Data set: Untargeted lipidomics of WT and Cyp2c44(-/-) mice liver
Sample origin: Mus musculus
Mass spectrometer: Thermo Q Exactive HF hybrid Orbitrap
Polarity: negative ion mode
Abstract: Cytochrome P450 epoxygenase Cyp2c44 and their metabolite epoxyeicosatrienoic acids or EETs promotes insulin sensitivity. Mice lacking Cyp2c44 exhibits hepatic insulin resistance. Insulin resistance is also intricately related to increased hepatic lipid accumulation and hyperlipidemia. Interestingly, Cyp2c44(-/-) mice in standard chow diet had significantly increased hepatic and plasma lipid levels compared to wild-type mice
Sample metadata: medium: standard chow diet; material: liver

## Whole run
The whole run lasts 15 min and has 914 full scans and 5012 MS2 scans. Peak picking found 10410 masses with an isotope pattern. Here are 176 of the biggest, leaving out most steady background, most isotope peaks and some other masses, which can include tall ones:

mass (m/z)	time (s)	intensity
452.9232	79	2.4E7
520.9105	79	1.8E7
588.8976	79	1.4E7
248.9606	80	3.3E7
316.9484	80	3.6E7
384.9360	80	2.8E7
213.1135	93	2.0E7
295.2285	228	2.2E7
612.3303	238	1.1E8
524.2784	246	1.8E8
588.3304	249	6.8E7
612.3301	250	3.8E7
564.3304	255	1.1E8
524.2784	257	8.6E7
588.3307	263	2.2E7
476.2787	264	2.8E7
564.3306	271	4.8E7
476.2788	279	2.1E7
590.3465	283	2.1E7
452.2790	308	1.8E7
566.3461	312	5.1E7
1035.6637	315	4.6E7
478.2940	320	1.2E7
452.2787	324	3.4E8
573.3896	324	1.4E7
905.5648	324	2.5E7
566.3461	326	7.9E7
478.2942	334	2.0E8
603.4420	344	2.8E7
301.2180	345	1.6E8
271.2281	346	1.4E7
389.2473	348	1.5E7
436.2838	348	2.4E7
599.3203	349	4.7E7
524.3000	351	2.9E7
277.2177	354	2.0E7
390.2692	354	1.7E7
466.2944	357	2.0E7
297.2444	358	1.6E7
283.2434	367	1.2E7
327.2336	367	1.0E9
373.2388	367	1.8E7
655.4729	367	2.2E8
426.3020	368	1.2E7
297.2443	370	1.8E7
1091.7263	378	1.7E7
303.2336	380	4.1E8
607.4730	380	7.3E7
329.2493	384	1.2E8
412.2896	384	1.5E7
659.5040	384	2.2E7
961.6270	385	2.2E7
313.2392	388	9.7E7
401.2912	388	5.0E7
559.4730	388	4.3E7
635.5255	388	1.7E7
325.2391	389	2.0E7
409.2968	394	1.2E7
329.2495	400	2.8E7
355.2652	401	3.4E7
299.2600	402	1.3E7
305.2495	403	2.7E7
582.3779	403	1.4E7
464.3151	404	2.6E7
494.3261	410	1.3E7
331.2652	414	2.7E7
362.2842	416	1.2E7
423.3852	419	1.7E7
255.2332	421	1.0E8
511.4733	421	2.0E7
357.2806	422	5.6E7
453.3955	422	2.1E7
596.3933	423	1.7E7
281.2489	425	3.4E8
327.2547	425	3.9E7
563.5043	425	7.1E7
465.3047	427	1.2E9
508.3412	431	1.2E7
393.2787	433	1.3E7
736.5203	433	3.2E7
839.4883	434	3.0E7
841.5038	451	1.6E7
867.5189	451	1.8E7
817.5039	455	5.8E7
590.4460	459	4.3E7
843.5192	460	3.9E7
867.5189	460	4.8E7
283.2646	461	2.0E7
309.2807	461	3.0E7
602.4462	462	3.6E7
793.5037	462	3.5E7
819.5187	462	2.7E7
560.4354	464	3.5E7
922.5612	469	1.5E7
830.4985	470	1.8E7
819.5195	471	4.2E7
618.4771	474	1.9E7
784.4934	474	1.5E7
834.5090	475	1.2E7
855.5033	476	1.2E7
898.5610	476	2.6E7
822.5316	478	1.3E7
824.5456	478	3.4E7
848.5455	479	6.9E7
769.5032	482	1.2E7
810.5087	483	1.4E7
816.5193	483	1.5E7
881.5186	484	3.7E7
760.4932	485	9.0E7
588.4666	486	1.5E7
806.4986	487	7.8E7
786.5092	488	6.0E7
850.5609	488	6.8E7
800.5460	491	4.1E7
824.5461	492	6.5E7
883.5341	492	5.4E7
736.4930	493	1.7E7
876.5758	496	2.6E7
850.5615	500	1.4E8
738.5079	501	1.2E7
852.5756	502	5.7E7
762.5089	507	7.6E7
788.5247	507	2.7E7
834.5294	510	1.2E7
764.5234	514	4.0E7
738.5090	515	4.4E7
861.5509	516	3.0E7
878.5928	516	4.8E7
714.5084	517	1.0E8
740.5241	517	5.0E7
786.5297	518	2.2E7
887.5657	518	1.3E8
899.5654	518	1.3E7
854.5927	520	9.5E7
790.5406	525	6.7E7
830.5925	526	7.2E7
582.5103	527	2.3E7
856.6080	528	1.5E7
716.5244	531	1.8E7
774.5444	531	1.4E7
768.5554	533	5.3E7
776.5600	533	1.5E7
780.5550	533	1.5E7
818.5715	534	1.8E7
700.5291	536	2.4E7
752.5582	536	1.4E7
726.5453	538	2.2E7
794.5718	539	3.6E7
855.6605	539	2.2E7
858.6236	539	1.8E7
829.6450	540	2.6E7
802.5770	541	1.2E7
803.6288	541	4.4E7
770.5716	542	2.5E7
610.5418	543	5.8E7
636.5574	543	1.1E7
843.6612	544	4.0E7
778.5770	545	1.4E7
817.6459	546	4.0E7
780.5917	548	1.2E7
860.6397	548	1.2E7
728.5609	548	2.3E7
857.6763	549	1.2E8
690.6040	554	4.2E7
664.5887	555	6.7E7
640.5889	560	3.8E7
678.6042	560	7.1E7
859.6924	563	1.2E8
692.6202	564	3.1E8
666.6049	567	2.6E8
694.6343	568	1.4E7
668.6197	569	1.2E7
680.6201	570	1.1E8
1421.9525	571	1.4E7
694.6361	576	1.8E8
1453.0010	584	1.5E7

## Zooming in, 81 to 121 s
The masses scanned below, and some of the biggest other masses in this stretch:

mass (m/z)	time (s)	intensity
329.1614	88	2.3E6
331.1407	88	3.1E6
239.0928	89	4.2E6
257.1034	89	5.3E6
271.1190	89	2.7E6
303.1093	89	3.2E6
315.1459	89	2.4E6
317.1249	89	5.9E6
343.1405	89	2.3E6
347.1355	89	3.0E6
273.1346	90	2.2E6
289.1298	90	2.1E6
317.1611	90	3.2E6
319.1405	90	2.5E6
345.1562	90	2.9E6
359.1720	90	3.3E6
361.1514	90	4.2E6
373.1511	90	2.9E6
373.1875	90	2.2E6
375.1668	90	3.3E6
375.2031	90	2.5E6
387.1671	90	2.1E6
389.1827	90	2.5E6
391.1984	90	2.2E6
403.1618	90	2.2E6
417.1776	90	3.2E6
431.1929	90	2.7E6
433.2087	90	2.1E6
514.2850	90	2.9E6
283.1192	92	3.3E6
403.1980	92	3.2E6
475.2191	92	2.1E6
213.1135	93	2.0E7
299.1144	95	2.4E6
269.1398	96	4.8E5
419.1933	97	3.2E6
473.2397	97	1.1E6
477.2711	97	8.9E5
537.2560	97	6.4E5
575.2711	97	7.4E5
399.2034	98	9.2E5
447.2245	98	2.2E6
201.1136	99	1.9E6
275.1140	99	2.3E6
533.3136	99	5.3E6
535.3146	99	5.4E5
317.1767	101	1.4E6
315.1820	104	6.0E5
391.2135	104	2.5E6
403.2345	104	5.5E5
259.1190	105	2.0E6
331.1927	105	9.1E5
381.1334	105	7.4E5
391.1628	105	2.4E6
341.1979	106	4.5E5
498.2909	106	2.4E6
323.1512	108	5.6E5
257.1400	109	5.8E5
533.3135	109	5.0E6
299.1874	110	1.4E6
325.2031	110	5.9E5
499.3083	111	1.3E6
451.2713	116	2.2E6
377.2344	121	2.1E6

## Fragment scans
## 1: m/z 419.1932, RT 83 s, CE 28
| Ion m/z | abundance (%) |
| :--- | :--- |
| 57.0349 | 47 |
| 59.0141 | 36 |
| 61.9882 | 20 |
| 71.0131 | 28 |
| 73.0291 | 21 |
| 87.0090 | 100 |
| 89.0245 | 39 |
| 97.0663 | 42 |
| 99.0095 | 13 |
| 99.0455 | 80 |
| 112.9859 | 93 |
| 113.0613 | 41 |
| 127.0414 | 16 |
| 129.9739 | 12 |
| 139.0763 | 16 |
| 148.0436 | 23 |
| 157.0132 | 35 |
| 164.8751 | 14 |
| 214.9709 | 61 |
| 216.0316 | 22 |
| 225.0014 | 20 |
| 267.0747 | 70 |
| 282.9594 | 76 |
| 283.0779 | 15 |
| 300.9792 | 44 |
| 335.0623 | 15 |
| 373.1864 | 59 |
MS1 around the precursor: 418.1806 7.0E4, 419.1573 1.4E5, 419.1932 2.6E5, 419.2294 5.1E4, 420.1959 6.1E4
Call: Tentative composition C19H31O10-. The spectrum may be mixed.

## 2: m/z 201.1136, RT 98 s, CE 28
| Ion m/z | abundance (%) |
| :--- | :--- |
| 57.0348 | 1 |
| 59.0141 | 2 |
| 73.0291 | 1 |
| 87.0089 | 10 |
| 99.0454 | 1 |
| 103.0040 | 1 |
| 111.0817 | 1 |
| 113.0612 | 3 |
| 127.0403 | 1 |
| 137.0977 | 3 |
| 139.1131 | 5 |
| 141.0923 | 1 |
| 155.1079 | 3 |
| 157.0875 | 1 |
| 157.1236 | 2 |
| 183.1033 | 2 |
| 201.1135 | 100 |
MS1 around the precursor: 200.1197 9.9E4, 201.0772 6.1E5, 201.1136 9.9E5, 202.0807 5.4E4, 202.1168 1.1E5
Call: Ion formula C10H17O4-; adduct and structure open.
Fragment ions: 57.0348 = C3H5O-; 59.0141 = C2H3O2-; 73.0291 = C3H5O2-; 87.0089 = C3H3O3-; 99.0454 = C5H7O2-; 103.0040 = C3H3O4- loss of C7H14; 111.0817 = C7H11O- loss of C3H6O3; 113.0612 = C6H9O2- loss of C4H8O2; 127.0403 = C6H7O3- loss of C4H10O; 137.0977 = C9H13O- loss of CH2O2 + H2O; 139.1131 = C9H15O- loss of CH2O3; 141.0923 = C8H13O2- loss of C2H4O2; 155.1079 = C9H15O2- loss of CH2O2; 157.0875 = C8H13O3- loss of C2H4O; 157.1236 = C9H17O2- loss of CO2; 183.1033 = C10H15O3- loss of H2O; 201.1135 = C10H17O4- (precursor)

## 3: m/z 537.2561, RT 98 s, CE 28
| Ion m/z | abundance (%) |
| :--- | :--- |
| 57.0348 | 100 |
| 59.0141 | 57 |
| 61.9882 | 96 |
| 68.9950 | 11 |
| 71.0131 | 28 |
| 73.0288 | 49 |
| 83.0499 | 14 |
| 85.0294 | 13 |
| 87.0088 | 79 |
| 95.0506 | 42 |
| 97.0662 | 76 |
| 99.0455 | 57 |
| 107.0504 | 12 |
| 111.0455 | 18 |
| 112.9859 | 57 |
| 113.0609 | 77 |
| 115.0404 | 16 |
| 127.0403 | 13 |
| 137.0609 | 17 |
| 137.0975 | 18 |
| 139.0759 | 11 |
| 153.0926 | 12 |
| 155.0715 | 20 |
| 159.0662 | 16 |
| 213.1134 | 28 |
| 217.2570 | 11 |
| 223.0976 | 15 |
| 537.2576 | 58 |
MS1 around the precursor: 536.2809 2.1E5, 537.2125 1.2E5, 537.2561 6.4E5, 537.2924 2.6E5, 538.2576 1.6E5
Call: Ion formula C24H41O13-; adduct and structure open.
Fragment ions: 57.0348 = C3H5O-; 59.0141 = C2H3O2-; 71.0131 = C3H3O2-; 73.0288 = C3H5O2-; 83.0499 = C5H7O-; 85.0294 = C4H5O2-; 87.0088 = C3H3O3-; 95.0506 = C6H7O-; 97.0662 = C6H9O-; 99.0455 = C5H7O2-; 107.0504 = C7H7O-; 111.0455 = C6H7O2-; 113.0609 = C6H9O2-; 115.0404 = C5H7O3-; 127.0403 = C6H7O3-; 137.0609 = C8H9O2-; 137.0975 = C9H13O-; 139.0759 = C8H11O2-; 153.0926 = C9H13O2-; 155.0715 = C8H11O3-; 159.0662 = C7H11O4-; 213.1134 = C11H17O4-; 223.0976 = C12H15O4-; 537.2576 = C24H41O13- (precursor)

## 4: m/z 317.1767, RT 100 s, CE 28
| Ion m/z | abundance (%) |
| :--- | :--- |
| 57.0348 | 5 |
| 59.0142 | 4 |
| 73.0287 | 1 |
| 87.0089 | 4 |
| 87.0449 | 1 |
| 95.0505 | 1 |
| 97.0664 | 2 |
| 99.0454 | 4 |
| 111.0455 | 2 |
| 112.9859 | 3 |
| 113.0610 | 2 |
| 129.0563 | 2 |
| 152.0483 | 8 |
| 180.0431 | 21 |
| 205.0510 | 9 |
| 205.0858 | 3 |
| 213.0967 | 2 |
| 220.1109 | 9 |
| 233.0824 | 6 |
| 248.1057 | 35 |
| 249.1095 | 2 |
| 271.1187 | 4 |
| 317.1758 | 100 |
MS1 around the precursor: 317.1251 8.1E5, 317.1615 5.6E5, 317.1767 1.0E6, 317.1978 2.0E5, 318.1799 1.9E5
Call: Ion C19H25O4-, likely [M-H]- of C19H26O4; structure open.
Fragment ions: 57.0348 = C3H5O-; 59.0142 = C2H3O2-; 87.0089 = C3H3O3-; 97.0664 = C6H9O-; 99.0454 = C5H7O2-; 111.0455 = C6H7O2-; 113.0610 = C6H9O2-; 129.0563 = C6H9O3-; 152.0483 = C8H8O3-•; 180.0431 = C9H8O4-•; 205.0510 = C11H9O4-; 220.1109 = C13H16O3-•; 233.0824 = C13H13O4- loss of C6H12; 248.1057 = C14H16O4-•; 317.1758 = C19H25O4- (precursor)
Chance of each structure for C19H26O4 [M-H]-: Cohulupone, CC(C)=CCC1(CC=C(C)C)C(=O)C(=O)C(C(=O)C(C)C)C1=O: 49%; none of these: 51%

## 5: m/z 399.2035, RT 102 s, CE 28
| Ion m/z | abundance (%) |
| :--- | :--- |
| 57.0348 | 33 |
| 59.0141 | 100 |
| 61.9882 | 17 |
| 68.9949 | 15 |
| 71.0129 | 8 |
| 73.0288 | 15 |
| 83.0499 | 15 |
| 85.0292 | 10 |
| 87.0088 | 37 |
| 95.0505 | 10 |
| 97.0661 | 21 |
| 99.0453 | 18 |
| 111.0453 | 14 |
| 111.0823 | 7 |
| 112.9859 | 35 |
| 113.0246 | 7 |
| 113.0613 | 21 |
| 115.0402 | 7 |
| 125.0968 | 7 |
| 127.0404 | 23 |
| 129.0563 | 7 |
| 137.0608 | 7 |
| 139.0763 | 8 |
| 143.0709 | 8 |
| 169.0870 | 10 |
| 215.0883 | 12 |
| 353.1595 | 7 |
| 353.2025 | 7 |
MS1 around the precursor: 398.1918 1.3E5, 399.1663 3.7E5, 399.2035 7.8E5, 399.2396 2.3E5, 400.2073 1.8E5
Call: Ion formula C20H31O8-; adduct and structure open. This ion alone may not settle the call.
Fragment ions: 57.0348 = C3H5O-; 59.0141 = C2H3O2-; 73.0288 = C3H5O2-; 83.0499 = C5H7O-; 85.0292 = C4H5O2-; 87.0088 = C3H3O3-; 95.0505 = C6H7O-; 97.0661 = C6H9O-; 99.0453 = C5H7O2-; 111.0453 = C6H7O2-; 111.0823 = C7H11O-; 113.0246 = C5H5O3-; 113.0613 = C6H9O2-; 115.0402 = C5H7O3-; 125.0968 = C8H13O-; 127.0404 = C6H7O3-; 129.0563 = C6H9O3-; 137.0608 = C8H9O2-; 139.0763 = C8H11O2-; 143.0709 = C7H11O3-; 169.0870 = C9H13O3-

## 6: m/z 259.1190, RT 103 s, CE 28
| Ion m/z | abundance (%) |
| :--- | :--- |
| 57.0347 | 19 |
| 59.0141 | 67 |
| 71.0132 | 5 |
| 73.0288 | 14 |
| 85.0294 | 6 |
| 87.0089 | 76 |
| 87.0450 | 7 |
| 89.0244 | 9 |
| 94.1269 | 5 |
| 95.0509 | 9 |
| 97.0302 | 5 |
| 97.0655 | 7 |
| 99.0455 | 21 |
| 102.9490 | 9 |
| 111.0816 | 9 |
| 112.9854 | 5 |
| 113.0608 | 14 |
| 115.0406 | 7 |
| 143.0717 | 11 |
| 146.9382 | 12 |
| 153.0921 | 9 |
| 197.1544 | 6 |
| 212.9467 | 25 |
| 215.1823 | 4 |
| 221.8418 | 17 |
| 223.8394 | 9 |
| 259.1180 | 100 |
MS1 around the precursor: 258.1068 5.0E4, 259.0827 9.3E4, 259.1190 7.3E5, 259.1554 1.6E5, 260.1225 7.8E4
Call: Ion formula C12H19O6-; adduct and structure open.
Fragment ions: 57.0347 = C3H5O-; 59.0141 = C2H3O2-; 71.0132 = C3H3O2-; 73.0288 = C3H5O2-; 85.0294 = C4H5O2-; 87.0089 = C3H3O3-; 87.0450 = C4H7O2-; 89.0244 = C3H5O3-; 95.0509 = C6H7O-; 97.0302 = C5H5O2-; 97.0655 = C6H9O-; 99.0455 = C5H7O2-; 111.0816 = C7H11O-; 113.0608 = C6H9O2-; 115.0406 = C5H7O3-; 143.0717 = C7H11O3-; 153.0921 = C9H13O2-; 259.1180 = C12H19O6- (precursor)

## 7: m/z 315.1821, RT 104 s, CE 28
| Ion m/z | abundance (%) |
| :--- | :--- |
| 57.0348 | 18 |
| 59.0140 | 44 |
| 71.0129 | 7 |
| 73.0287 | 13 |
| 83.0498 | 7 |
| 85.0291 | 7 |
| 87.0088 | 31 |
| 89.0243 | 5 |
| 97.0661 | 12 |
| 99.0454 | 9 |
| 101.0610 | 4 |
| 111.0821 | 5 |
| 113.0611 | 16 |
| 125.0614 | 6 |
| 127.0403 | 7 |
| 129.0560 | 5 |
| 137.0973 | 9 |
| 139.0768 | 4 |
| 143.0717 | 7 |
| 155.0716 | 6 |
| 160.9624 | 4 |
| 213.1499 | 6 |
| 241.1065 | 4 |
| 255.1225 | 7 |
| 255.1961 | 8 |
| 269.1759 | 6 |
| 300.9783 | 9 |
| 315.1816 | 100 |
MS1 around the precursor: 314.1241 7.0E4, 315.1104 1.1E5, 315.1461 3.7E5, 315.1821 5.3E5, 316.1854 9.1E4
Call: Ion formula C16H27O6-; adduct and structure open.
Fragment ions: 57.0348 = C3H5O-; 59.0140 = C2H3O2-; 73.0287 = C3H5O2-; 83.0498 = C5H7O-; 85.0291 = C4H5O2-; 87.0088 = C3H3O3-; 89.0243 = C3H5O3-; 97.0661 = C6H9O-; 99.0454 = C5H7O2-; 101.0610 = C5H9O2-; 111.0821 = C7H11O-; 113.0611 = C6H9O2-; 125.0614 = C7H9O2-; 127.0403 = C6H7O3-; 129.0560 = C6H9O3-; 137.0973 = C9H13O-; 139.0768 = C8H11O2-; 143.0717 = C7H11O3-; 155.0716 = C8H11O3-; 213.1499 = C12H21O3-; 269.1759 = C15H25O4- loss of CH2O2; 315.1816 = C16H27O6- (precursor)

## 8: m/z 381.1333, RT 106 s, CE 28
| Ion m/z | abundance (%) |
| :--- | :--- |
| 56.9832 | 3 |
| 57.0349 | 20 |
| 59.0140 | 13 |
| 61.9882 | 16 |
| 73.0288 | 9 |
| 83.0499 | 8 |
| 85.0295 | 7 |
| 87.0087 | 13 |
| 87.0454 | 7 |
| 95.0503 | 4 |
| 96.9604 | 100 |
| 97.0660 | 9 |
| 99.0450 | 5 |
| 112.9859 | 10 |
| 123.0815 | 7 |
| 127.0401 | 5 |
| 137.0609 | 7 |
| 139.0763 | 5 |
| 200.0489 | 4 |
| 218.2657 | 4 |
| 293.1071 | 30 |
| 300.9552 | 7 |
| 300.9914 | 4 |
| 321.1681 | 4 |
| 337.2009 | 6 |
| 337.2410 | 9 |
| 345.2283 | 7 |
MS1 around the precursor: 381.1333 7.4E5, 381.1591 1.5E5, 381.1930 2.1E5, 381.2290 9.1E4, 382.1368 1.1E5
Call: Tentative composition C16H26ClO8-. This ion alone may not settle the call.

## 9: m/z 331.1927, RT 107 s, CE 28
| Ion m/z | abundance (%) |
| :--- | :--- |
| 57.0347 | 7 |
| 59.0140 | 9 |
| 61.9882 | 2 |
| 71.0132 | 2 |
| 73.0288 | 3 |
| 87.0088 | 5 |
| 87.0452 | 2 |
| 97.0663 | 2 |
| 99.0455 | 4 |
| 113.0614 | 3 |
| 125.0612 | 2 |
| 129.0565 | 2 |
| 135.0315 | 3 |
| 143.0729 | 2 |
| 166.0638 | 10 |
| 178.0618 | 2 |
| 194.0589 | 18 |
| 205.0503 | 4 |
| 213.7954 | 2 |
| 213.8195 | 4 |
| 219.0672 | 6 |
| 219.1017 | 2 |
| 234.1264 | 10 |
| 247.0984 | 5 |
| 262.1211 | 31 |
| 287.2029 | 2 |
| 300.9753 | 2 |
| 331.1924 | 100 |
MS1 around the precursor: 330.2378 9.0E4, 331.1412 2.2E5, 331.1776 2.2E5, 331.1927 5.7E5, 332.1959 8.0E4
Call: Ion C20H27O4-, likely [M-H]- of C20H28O4; structure open.
Fragment ions: 57.0347 = C3H5O-; 59.0140 = C2H3O2-; 71.0132 = C3H3O2-; 73.0288 = C3H5O2-; 87.0088 = C3H3O3-; 87.0452 = C4H7O2-; 97.0663 = C6H9O-; 99.0455 = C5H7O2-; 113.0614 = C6H9O2-; 125.0612 = C7H9O2-; 129.0565 = C6H9O3-; 166.0638 = C9H10O3-•; 194.0589 = C10H10O4-•; 205.0503 = C11H9O4-; 219.0672 = C12H11O4-; 234.1264 = C14H18O3-•; 247.0984 = C14H15O4- loss of C6H12; 262.1211 = C15H18O4-•; 287.2029 = C19H27O2- loss of CO2; 331.1924 = C20H27O4- (precursor)
Chance of each structure for C20H28O4 [M-H]-: CCC(C)C(=O)C1=C(O)C(=O)C(CC=C(C)C)(CC=C(C)C)C1=O: 7%; CC(C)=CCC1(CC=C(C)C)C(=O)C(=O)C(C(=O)CC(C)C)C1=O: 6%; none of these: 87%

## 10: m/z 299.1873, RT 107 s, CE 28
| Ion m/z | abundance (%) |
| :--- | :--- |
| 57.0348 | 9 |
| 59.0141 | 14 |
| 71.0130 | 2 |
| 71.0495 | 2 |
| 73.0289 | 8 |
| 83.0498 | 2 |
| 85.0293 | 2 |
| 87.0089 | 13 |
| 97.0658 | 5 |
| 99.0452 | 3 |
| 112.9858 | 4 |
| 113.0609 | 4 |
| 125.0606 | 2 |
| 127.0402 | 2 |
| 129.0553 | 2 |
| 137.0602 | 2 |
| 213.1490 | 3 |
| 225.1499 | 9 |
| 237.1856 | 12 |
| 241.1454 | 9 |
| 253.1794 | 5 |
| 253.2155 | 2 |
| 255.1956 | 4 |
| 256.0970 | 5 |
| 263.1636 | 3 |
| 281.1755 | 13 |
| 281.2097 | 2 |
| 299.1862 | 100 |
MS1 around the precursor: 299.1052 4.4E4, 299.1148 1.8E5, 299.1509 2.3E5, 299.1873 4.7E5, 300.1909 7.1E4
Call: Tentative composition C16H27O5-. The spectrum may be mixed.
Fragment ions: 57.0348 = C3H5O-; 59.0141 = C2H3O2-; 71.0130 = C3H3O2-; 71.0495 = C4H7O-; 73.0289 = C3H5O2-; 83.0498 = C5H7O-; 85.0293 = C4H5O2-; 87.0089 = C3H3O3-; 97.0658 = C6H9O-; 99.0452 = C5H7O2-; 113.0609 = C6H9O2-; 125.0606 = C7H9O2-; 127.0402 = C6H7O3-; 129.0553 = C6H9O3-; 137.0602 = C8H9O2-; 213.1490 = C12H21O3- loss of C4H6O2; 225.1499 = C13H21O3- loss of C3H6O2; 237.1856 = C15H25O2- loss of CH2O3; 241.1454 = C13H21O4- loss of C3H6O; 281.1755 = C16H25O4- loss of H2O; 299.1862 = C16H27O5- (precursor)

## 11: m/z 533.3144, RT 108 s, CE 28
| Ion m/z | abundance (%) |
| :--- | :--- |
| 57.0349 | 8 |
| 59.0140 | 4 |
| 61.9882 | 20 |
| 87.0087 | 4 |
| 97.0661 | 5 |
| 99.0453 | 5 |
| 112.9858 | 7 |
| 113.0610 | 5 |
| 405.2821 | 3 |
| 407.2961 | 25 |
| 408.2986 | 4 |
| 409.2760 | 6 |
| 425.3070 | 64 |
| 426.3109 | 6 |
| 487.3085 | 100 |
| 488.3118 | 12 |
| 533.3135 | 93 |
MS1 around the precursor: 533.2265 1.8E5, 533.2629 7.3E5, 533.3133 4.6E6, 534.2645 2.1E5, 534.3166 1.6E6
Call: Precursor loses CH2O2 to 487.3085. By mass alone: 99.0453 C5H7O2-, 97.0661 C6H9O-, 57.0349 C3H5O-.

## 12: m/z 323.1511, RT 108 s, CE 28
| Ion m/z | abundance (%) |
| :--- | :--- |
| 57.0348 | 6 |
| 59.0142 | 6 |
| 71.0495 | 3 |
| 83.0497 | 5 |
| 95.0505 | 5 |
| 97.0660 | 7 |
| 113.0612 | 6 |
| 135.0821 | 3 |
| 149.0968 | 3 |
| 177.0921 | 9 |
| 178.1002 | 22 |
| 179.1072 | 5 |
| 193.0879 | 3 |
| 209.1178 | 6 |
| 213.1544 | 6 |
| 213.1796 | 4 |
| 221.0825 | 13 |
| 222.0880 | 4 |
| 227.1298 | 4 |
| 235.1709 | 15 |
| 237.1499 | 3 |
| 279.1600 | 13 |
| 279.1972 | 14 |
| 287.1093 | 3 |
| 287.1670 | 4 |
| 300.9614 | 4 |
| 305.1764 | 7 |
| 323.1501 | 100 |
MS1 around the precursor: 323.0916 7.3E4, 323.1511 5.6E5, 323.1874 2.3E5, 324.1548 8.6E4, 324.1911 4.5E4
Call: Tentative composition C17H23O6-. This ion alone may not settle the call.
Fragment ions: 57.0348 = C3H5O-; 59.0142 = C2H3O2-; 71.0495 = C4H7O-; 83.0497 = C5H7O-; 95.0505 = C6H7O-; 97.0660 = C6H9O-; 113.0612 = C6H9O2-; 135.0821 = C9H11O-; 149.0968 = C10H13O-; 177.0921 = C11H13O2-; 178.1002 = C11H14O2-•; 179.1072 = C11H15O2-; 193.0879 = C11H13O3-; 209.1178 = C12H17O3-; 221.0825 = C12H13O4-; 227.1298 = C12H19O4- loss of C5H4O2; 235.1709 = C15H23O2- loss of C2O4; 237.1499 = C14H21O3- loss of C3H2O3; 279.1600 = C16H23O4- loss of CO2; 323.1501 = C17H23O6- (precursor)

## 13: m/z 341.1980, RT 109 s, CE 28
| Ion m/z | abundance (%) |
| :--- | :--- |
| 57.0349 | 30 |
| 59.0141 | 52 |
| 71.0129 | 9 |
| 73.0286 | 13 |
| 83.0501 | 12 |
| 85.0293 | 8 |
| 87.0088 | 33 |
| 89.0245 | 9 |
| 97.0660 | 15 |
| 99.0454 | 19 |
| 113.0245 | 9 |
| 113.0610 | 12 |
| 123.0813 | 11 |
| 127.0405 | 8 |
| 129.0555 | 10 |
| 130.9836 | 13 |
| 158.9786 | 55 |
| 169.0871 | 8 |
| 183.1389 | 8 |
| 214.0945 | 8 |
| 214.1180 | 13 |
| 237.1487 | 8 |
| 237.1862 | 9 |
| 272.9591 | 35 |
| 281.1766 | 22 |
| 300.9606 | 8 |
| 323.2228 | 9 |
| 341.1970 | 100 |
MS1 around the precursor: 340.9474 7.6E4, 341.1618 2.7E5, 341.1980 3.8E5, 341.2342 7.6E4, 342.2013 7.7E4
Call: Tentative composition C18H29O6-. A better scan would help confirm this. The spectrum may be mixed.
Fragment ions: 57.0349 = C3H5O-; 59.0141 = C2H3O2-; 73.0286 = C3H5O2-; 83.0501 = C5H7O-; 85.0293 = C4H5O2-; 87.0088 = C3H3O3-; 89.0245 = C3H5O3-; 97.0660 = C6H9O-; 99.0454 = C5H7O2-; 113.0245 = C5H5O3-; 113.0610 = C6H9O2-; 123.0813 = C8H11O-; 127.0405 = C6H7O3-; 129.0555 = C6H9O3-; 169.0871 = C9H13O3-; 183.1389 = C11H19O2-; 237.1862 = C15H25O2-; 281.1766 = C16H25O4- loss of C2H4O2; 341.1970 = C18H29O6- (precursor)

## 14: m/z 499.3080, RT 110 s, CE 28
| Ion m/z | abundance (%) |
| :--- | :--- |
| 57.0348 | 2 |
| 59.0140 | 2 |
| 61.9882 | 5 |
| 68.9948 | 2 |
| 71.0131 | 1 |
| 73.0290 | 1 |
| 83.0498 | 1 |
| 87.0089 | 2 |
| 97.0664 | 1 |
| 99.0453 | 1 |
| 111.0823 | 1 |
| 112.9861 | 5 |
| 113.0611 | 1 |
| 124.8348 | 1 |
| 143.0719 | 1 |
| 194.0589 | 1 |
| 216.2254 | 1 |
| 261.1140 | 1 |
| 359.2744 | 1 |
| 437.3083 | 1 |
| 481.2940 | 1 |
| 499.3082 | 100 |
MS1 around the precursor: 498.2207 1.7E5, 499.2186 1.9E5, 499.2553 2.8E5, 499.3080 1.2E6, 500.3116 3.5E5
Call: By mass alone: 143.0719 C7H11O3-, 113.0611 C6H9O2-, 111.0823 C7H11O-, 99.0453 C5H7O2-, 97.0664 C6H9O-, 87.0089 C3H3O3-, 73.0290 C3H5O2-, 59.0140 C2H3O2-, 57.0348 C3H5O-.

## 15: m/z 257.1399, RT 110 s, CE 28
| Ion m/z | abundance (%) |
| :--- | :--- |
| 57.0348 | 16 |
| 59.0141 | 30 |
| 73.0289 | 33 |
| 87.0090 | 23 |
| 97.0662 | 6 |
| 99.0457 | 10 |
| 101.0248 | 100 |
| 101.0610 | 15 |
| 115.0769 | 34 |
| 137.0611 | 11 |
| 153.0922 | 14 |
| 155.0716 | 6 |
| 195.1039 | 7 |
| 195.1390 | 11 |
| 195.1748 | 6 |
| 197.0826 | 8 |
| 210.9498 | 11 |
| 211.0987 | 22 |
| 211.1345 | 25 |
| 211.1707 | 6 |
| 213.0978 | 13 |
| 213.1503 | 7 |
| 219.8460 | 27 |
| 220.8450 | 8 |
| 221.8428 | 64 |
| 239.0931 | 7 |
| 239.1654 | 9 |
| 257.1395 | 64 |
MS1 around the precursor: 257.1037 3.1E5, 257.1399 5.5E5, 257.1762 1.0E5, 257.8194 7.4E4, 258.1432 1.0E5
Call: Ion formula C13H21O5-; adduct and structure open.
Fragment ions: 57.0348 = C3H5O-; 59.0141 = C2H3O2-; 73.0289 = C3H5O2-; 87.0090 = C3H3O3-; 97.0662 = C6H9O-; 99.0457 = C5H7O2-; 101.0248 = C4H5O3-; 101.0610 = C5H9O2-; 115.0769 = C6H11O2-; 137.0611 = C8H9O2-; 153.0922 = C9H13O2-; 155.0716 = C8H11O3-; 195.1039 = C11H15O3- loss of C2H6O2; 195.1390 = C12H19O2- loss of CH2O3; 197.0826 = C10H13O4- loss of C3H8O; 211.0987 = C11H15O4- loss of C2H6O; 211.1345 = C12H19O3- loss of CH2O2; 213.1503 = C12H21O3- loss of CO2; 257.1395 = C13H21O5- (precursor)

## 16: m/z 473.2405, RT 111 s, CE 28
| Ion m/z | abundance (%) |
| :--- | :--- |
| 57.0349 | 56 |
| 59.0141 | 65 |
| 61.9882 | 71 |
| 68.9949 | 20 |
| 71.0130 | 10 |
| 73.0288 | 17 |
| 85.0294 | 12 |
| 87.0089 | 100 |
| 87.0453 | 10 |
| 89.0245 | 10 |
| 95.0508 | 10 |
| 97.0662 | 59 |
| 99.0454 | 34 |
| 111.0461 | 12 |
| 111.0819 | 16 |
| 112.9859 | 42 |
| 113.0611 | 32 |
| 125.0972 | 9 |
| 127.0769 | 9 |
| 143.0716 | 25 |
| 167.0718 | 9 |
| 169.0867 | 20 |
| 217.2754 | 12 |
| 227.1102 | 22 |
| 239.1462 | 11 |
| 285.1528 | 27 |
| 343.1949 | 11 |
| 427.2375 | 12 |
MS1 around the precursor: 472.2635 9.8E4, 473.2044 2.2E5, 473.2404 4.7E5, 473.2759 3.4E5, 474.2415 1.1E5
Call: Tentative composition C23H37O10-. The spectrum may be mixed.
Fragment ions: 57.0349 = C3H5O-; 59.0141 = C2H3O2-; 71.0130 = C3H3O2-; 73.0288 = C3H5O2-; 85.0294 = C4H5O2-; 87.0089 = C3H3O3-; 87.0453 = C4H7O2-; 89.0245 = C3H5O3-; 95.0508 = C6H7O-; 97.0662 = C6H9O-; 99.0454 = C5H7O2-; 111.0461 = C6H7O2-; 111.0819 = C7H11O-; 113.0611 = C6H9O2-; 125.0972 = C8H13O-; 127.0769 = C7H11O2-; 143.0716 = C7H11O3-; 167.0718 = C9H11O3-; 169.0867 = C9H13O3-

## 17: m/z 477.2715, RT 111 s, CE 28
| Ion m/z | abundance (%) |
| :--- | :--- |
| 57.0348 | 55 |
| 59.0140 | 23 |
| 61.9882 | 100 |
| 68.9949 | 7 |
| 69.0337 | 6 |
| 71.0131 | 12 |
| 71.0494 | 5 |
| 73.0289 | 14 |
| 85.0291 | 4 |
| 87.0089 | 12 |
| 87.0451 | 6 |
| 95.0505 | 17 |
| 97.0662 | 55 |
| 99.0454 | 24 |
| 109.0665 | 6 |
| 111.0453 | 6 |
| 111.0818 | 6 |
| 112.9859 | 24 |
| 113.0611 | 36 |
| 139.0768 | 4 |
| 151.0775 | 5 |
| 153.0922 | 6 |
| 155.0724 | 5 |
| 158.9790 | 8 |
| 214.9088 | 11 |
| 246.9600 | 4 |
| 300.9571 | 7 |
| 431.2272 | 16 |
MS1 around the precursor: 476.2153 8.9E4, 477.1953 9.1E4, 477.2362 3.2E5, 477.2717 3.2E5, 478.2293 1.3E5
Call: By mass alone: 113.0611 C6H9O2-, 111.0818 C7H11O-, 111.0453 C6H7O2-, 109.0665 C7H9O-, 99.0454 C5H7O2-, 97.0662 C6H9O-, 95.0505 C6H7O-, 87.0451 C4H7O2-, 87.0089 C3H3O3-, 73.0289 C3H5O2-, 59.0140 C2H3O2-, 57.0348 C3H5O-. The spectrum may be mixed.

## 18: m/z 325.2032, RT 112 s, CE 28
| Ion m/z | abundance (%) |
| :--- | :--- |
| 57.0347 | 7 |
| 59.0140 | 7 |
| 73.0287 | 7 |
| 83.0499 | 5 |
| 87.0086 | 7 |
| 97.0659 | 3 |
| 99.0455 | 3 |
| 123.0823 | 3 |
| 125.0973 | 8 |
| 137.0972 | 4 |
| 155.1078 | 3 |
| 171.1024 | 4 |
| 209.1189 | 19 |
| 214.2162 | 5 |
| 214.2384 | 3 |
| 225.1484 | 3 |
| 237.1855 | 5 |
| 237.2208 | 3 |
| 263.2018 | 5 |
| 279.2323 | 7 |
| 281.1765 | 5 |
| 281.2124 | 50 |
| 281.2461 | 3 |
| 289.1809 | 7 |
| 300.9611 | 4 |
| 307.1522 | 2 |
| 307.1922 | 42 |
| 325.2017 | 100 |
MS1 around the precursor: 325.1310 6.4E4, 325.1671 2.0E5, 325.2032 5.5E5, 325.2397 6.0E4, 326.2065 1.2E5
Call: Ion C18H29O5-, likely [M-H]- of C18H30O5; structure open.
Fragment ions: 57.0347 = C3H5O-; 59.0140 = C2H3O2-; 73.0287 = C3H5O2-; 83.0499 = C5H7O-; 87.0086 = C3H3O3-; 97.0659 = C6H9O-; 99.0455 = C5H7O2-; 123.0823 = C8H11O-; 125.0973 = C8H13O-; 137.0972 = C9H13O-; 155.1078 = C9H15O2-; 171.1024 = C9H15O3-; 209.1189 = C12H17O3-; 237.1855 = C15H25O2- loss of C3H4O3; 263.2018 = C17H27O2- loss of CH2O3; 281.1765 = C16H25O4- loss of C2H4O; 281.2124 = C17H29O3- loss of CO2; 289.1809 = C18H25O3- loss of 2 H2O; 307.1922 = C18H27O4- loss of H2O; 325.2017 = C18H29O5- (precursor)

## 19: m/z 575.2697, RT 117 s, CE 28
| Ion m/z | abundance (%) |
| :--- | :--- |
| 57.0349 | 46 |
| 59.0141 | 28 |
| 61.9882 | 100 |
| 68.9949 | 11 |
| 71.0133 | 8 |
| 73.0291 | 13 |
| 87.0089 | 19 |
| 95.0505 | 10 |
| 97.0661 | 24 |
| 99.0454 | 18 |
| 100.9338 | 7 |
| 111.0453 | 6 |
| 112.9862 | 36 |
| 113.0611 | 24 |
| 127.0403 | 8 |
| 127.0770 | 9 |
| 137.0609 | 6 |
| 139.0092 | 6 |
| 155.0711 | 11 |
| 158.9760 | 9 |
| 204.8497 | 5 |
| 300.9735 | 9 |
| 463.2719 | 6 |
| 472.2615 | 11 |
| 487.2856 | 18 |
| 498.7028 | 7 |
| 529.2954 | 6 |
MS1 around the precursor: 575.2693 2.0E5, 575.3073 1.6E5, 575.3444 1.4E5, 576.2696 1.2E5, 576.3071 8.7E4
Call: By mass alone: 127.0770 C7H11O2-, 127.0403 C6H7O3-, 113.0611 C6H9O2-, 111.0453 C6H7O2-, 99.0454 C5H7O2-, 97.0661 C6H9O-, 95.0505 C6H7O-, 87.0089 C3H3O3-, 73.0291 C3H5O2-, 71.0133 C3H3O2-, 59.0141 C2H3O2-, 57.0349 C3H5O-. The spectrum may be mixed.

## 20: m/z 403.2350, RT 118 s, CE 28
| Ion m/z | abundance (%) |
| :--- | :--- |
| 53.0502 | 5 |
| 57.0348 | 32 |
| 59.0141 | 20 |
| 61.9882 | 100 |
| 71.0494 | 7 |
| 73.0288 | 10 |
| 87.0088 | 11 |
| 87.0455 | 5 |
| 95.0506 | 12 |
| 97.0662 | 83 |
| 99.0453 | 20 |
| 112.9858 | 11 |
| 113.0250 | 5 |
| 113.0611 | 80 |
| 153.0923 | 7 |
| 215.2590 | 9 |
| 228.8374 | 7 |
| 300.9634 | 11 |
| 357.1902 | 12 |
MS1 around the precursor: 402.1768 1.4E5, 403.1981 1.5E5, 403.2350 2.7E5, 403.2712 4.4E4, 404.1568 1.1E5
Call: Tentative composition C20H35O8-. This ion alone may not settle the call.
Fragment ions: 57.0348 = C3H5O-; 59.0141 = C2H3O2-; 71.0494 = C4H7O-; 73.0288 = C3H5O2-; 87.0088 = C3H3O3-; 87.0455 = C4H7O2-; 95.0506 = C6H7O-; 97.0662 = C6H9O-; 99.0453 = C5H7O2-; 113.0250 = C5H5O3-; 113.0611 = C6H9O2-; 153.0923 = C9H13O2-

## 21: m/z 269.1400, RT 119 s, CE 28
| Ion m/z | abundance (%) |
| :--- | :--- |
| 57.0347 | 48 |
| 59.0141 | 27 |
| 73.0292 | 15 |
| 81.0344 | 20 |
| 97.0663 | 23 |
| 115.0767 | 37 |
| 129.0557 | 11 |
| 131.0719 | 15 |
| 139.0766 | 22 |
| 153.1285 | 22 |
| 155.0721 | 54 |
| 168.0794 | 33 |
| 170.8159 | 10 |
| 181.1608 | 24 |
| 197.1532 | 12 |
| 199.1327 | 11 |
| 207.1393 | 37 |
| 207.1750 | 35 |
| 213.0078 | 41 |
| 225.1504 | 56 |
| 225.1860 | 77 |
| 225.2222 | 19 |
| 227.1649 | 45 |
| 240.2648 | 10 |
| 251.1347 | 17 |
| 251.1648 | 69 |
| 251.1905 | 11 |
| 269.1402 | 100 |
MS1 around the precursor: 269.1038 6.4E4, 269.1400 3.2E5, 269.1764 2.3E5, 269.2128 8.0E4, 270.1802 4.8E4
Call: Tentative composition C14H21O5-. A better scan would help confirm this. The spectrum may be mixed.
Fragment ions: 57.0347 = C3H5O-; 59.0141 = C2H3O2-; 73.0292 = C3H5O2-; 81.0344 = C5H5O-; 97.0663 = C6H9O-; 115.0767 = C6H11O2-; 129.0557 = C6H9O3-; 131.0719 = C6H11O3-; 139.0766 = C8H11O2-; 153.1285 = C10H17O-; 155.0721 = C8H11O3-; 168.0794 = C9H12O3-•; 181.1608 = C12H21O- loss of C2O4; 207.1393 = C13H19O2- loss of CH2O3; 225.1504 = C13H21O3- loss of CO2; 269.1402 = C14H21O5- (precursor)

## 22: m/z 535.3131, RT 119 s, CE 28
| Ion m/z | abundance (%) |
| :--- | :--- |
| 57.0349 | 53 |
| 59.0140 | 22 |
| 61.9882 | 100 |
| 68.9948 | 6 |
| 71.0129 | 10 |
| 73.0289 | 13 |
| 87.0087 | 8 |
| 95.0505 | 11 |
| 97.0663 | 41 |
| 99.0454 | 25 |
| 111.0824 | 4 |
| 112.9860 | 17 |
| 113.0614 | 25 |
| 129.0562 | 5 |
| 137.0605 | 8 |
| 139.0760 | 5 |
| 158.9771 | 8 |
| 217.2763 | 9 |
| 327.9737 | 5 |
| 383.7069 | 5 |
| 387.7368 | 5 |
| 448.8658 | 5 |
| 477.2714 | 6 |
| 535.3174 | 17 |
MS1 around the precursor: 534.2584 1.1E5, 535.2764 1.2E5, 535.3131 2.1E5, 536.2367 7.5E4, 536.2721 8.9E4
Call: Tentative composition C26H47O11-. The spectrum may be mixed.
Fragment ions: 57.0349 = C3H5O-; 59.0140 = C2H3O2-; 73.0289 = C3H5O2-; 87.0087 = C3H3O3-; 95.0505 = C6H7O-; 97.0663 = C6H9O-; 99.0454 = C5H7O2-; 111.0824 = C7H11O-; 113.0614 = C6H9O2-; 129.0562 = C6H9O3-; 137.0605 = C8H9O2-; 139.0760 = C8H11O2-; 477.2714 = C23H41O10- loss of C3H6O; 535.3174 = C26H47O11- (precursor)

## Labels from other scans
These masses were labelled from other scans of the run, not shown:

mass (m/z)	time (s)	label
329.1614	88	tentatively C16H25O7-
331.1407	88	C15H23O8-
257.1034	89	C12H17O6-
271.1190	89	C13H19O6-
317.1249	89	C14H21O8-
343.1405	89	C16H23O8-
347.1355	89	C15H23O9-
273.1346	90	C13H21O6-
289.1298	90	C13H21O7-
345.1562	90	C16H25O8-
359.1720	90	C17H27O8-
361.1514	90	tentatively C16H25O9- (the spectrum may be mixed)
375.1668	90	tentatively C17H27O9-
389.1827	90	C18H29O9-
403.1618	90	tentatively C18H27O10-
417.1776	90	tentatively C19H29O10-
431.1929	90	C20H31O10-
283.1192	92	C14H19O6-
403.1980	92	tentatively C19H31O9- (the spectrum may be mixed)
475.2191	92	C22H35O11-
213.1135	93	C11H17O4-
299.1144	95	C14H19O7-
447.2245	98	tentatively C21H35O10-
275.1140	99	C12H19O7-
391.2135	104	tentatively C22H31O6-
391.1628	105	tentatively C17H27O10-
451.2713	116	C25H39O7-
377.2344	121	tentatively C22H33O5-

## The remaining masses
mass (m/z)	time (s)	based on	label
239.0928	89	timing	probably [M-H-H2O]- of the molecule that gives 257.1034 (C12H18O6)
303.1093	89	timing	probably [M+HCOO]- of the molecule that gives 257.1034 (C12H18O6)
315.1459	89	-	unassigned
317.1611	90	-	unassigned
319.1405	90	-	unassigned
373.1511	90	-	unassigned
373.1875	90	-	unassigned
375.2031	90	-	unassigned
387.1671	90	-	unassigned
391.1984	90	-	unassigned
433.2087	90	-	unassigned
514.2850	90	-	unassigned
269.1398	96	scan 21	tentatively C14H21O5- (the spectrum may be mixed)
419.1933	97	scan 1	tentatively C19H31O10- (the spectrum may be mixed)
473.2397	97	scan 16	tentatively C23H37O10- (the spectrum may be mixed)
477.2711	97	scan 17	unassigned
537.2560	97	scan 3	C24H41O13-
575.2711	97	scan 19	unassigned
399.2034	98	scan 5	probably C20H31O8-
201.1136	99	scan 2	C10H17O4-
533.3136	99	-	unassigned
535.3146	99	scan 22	tentatively C26H47O11- (the spectrum may be mixed)
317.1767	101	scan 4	probably C19H26O4 [M-H]-
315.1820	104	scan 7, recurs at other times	C16H27O6- (perhaps background, or a peak's tail)
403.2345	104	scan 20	tentatively C20H35O8-
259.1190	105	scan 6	C12H19O6-
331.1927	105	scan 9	probably C20H28O4 [M-H]-
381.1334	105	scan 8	tentatively C16H26ClO8-
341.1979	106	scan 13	tentatively C18H29O6- (the spectrum may be mixed)
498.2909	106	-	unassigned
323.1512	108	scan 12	tentatively C17H23O6-
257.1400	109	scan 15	C13H21O5-
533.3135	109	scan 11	unassigned
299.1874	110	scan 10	tentatively C16H27O5- (the spectrum may be mixed)
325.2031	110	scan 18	probably C18H30O5 [M-H]-
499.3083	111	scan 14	unassigned

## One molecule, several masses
- At 89 s, 3 masses probably come from one molecule, C12H18O6: 257.1034 [M-H]-, 303.1093 [M+HCOO]- and 239.0928 [M-H-H2O]-.